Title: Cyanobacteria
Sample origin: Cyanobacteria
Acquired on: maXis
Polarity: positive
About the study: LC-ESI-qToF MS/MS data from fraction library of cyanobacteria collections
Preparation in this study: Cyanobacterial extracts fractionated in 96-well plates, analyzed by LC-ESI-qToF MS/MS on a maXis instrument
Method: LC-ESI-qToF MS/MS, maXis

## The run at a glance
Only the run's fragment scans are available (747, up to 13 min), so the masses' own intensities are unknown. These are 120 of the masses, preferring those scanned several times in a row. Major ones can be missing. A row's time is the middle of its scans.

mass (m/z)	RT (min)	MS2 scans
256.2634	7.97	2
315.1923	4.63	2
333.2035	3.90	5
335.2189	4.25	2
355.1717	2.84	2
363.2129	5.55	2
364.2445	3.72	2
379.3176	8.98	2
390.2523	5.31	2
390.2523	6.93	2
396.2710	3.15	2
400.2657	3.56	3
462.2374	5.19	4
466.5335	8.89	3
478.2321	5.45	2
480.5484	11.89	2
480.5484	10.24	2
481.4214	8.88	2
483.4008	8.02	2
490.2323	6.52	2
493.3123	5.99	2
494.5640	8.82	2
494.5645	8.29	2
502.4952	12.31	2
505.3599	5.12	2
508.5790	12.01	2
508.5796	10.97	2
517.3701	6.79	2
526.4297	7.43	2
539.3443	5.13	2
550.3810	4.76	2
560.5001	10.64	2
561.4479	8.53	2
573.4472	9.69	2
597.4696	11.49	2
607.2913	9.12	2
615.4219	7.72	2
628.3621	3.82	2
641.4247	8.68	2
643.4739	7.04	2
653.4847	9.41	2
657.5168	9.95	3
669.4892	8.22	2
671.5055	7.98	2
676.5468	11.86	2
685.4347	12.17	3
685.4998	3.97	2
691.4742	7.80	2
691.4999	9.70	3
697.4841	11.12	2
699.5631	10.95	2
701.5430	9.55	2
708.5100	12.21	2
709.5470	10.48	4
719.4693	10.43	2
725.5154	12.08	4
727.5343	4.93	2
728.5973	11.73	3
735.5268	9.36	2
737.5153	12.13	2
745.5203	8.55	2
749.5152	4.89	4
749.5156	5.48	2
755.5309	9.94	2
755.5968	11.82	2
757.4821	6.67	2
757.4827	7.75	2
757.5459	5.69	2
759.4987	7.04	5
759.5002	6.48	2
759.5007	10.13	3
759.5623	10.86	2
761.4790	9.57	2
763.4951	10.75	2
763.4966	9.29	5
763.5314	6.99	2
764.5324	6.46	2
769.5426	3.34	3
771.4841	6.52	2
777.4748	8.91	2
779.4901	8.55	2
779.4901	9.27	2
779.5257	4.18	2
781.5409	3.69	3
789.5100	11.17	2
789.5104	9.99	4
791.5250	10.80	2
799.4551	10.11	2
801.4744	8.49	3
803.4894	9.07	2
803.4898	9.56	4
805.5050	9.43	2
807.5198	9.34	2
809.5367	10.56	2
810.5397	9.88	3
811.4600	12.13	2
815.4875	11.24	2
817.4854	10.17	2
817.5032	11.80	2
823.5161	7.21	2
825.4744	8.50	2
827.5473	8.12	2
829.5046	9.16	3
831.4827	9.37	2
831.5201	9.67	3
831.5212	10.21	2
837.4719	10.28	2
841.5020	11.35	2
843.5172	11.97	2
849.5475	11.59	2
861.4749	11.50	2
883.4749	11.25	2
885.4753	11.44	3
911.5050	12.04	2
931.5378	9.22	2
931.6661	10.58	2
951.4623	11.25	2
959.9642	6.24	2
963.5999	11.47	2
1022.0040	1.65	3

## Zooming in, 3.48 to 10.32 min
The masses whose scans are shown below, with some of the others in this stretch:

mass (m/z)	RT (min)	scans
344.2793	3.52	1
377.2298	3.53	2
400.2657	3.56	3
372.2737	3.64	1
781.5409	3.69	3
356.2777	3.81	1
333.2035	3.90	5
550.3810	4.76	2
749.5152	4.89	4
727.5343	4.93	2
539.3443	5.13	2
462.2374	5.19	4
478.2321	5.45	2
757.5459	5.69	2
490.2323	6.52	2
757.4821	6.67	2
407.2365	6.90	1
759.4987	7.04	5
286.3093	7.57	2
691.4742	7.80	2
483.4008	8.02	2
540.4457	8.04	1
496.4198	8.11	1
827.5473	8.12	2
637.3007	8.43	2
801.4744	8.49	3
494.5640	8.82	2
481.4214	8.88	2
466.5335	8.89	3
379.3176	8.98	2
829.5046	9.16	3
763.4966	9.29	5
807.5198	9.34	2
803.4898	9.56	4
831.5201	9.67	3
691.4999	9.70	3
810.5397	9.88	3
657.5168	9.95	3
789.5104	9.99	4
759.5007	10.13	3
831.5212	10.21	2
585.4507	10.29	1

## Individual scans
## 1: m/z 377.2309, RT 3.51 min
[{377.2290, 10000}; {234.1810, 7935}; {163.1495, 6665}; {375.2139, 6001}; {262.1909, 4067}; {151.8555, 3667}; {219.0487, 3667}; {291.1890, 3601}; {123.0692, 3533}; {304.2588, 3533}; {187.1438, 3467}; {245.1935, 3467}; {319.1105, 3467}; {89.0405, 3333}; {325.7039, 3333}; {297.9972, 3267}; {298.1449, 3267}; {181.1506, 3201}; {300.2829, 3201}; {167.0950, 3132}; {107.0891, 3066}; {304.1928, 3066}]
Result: Ion formula probably C20H34NaO5+. This ion alone may not settle the call. Much of the strong signal is not assigned to this ion.

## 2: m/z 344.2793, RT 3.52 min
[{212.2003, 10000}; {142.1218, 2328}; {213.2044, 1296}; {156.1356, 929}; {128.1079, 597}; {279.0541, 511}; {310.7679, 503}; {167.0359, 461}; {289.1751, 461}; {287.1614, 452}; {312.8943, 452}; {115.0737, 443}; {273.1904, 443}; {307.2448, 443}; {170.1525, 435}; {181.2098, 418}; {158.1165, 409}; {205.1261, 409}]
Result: Ion formula probably C19H38NO4+. Confidence 0.58.
Peak formulas, by exact mass: 212.2003 C13H26NO+; 170.1525 C10H20NO+; 158.1165 C8H16NO2+; 142.1218 C8H16NO+; 128.1079 C7H14NO+; 115.0737 C6H11O2+

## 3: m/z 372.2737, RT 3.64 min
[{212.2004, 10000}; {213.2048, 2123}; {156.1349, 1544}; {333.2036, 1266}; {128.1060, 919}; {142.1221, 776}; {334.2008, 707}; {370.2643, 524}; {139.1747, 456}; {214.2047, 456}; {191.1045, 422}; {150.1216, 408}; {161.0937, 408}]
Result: Ion formula probably C20H38NO5+. Confidence 0.87.
Peak formulas, by exact mass: 212.2004 C13H26NO+; 191.1045 C12H15O2+; 142.1221 C8H16NO+; 128.1060 C7H14NO+

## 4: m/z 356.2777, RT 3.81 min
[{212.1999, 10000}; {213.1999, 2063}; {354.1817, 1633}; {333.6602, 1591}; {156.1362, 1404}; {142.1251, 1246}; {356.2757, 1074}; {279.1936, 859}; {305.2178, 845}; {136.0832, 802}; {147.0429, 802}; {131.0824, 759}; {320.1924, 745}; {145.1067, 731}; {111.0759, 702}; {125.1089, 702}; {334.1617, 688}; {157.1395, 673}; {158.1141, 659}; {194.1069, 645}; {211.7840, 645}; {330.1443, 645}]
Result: Ion formula probably C20H38NO4+. Confidence 0.60.
Peak formulas, by exact mass: 356.2757 C20H38NO4+ (precursor); 279.1936 C17H27O3+; 212.1999 C13H26NO+; 147.0429 C9H7O2+

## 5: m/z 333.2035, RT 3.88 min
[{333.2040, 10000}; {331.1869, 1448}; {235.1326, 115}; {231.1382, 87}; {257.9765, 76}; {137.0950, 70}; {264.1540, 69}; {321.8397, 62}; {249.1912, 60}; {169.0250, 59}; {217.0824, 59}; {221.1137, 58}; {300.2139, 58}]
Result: Ion formula probably C20H29O4+. This scan alone may not settle the call.

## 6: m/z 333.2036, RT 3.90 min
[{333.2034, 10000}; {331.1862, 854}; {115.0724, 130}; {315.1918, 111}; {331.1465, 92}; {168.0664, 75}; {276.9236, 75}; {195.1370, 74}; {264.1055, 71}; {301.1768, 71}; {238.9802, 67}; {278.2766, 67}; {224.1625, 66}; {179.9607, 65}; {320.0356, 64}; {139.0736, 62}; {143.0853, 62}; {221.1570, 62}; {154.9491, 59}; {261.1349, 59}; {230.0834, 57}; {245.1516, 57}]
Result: Ion formula probably C18H30NaO4+.

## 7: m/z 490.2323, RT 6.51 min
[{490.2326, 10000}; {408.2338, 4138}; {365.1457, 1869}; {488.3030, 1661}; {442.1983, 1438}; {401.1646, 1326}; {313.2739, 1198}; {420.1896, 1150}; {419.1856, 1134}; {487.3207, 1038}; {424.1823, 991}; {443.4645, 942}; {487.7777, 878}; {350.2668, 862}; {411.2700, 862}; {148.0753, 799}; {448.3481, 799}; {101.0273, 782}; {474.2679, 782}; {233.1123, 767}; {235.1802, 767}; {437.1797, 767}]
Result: Ion formula probably C25H38ClNNaO5+. This ion alone may not settle the call. Confidence 0.68.
Peak formulas, by exact mass: 490.2326 C25H38ClNNaO5+ (precursor); 424.1823 C20H32ClNNaO5+ (C5H6 lost); 408.2338 C23H35ClNO3+ (C2H3NaO2 lost); 365.1457 C18H27ClNaO4+; 313.2739 C19H37O3+; 235.1802 C13H28ClO+; 233.1123 C12H18NaO3+; 148.0753 C9H10NO+

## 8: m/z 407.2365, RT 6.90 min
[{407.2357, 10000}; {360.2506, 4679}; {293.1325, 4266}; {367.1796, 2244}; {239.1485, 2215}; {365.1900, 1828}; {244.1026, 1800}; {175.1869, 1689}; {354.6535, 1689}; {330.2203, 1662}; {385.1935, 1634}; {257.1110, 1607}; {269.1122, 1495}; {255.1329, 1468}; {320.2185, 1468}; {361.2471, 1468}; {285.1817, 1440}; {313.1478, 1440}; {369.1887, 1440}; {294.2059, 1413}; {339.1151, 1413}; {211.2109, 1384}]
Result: Ion formula probably C24H36ClO3+. This ion alone may not settle the call.

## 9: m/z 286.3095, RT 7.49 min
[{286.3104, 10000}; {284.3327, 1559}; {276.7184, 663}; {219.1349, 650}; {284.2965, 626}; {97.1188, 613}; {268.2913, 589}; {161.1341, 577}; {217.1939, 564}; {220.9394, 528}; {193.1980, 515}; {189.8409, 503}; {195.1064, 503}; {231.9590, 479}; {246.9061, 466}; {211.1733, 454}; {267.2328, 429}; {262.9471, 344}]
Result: Ion formula probably C18H40NO+. This scan alone may not settle the call.

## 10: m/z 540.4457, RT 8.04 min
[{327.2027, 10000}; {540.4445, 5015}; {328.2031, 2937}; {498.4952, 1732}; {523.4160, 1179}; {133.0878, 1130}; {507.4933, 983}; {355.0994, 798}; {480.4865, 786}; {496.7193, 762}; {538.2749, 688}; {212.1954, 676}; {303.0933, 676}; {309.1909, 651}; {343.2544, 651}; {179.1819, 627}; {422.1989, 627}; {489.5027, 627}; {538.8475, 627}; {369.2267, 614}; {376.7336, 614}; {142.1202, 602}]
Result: Ion formula probably C28H62NO8+. Confidence 0.58.
Peak formulas, by exact mass: 540.4445 C28H62NO8+ (precursor); 523.4160 C28H59O8+ (NH3 lost); 327.2027 C14H31O8+
Ranked candidates for C28H58O8 [M+NH4]+: 0.48 CCCCCCCCCCCCCCOCCOCCOCCOCCOCCOCCOCCO; 0.52 other

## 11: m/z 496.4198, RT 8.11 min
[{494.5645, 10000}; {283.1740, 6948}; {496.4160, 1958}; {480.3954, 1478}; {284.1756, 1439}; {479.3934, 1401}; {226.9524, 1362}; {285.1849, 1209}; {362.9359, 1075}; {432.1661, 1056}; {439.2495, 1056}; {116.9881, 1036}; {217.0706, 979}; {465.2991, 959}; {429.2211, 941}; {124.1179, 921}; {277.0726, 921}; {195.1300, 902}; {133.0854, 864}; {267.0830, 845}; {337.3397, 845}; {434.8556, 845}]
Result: Ion formula probably C26H58NO7+.

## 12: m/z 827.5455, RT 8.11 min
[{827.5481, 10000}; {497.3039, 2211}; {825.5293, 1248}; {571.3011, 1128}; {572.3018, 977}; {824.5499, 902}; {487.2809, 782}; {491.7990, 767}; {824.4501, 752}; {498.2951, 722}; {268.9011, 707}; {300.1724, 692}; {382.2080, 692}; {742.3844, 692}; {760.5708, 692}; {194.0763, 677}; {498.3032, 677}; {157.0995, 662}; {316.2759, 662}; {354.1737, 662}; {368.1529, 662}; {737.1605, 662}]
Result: A weak lead: PC 40:9;O, C48H78NO9P, [M+H-H2O]+. The selected precursor is its M+1 isotope peak. Confidence 0.51.

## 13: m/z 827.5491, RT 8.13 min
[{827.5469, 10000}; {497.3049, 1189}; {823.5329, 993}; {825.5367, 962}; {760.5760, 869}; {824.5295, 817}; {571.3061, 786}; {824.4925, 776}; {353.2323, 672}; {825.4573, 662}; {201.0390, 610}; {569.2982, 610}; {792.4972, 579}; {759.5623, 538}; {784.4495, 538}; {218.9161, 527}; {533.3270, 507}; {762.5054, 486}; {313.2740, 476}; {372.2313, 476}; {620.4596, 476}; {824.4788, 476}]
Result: Ion formula probably C48H77NO8P+. The selected precursor is its M+1 isotope peak.

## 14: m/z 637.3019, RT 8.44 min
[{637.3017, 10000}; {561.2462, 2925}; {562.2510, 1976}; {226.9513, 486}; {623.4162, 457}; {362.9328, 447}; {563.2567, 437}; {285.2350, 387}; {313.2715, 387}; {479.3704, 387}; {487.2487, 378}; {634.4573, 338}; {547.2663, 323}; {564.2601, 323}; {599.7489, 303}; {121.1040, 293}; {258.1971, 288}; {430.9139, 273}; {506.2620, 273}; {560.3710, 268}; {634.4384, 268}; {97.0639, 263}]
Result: Ion formula probably C33H51O8P2+. This scan alone may not settle the call.

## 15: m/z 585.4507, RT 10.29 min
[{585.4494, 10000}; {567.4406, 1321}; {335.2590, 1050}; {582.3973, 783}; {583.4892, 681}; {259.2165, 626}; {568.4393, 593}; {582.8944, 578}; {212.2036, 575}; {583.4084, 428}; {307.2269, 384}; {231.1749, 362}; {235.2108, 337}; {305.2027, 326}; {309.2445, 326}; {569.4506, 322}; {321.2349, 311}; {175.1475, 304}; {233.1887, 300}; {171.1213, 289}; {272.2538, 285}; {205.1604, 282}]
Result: Ion formula probably C37H61O5+.

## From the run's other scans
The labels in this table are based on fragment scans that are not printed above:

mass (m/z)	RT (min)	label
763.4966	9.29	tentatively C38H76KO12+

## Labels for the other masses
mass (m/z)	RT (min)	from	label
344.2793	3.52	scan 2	tentatively C19H38NO4+
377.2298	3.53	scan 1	tentatively C20H34NaO5+ (the spectrum may be mixed)
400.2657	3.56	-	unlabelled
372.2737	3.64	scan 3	tentatively C20H38NO5+
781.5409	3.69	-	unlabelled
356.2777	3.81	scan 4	tentatively C20H38NO4+
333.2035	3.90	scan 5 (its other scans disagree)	tentatively C20H29O4+
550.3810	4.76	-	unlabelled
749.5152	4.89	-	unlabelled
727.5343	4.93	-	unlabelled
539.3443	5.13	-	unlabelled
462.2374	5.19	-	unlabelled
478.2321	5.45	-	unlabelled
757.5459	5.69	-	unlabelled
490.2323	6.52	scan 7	tentatively C25H38ClNNaO5+
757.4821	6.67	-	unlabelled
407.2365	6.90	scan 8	tentatively C24H36ClO3+
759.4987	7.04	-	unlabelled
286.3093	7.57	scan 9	tentatively C18H40NO+
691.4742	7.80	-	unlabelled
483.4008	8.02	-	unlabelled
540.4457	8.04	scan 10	tentatively C28H62NO8+
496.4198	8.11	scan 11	tentatively C26H58NO7+
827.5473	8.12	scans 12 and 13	perhaps an isotope peak of C48H77NO8P+
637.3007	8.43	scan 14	tentatively C33H51O8P2+
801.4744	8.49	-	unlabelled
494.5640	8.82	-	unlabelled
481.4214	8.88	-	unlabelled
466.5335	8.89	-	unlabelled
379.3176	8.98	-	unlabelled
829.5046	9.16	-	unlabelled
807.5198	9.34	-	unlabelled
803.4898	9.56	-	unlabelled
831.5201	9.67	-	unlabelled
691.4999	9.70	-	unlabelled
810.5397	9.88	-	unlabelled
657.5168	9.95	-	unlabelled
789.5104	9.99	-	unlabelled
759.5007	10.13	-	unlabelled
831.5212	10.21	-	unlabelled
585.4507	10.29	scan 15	tentatively C37H61O5+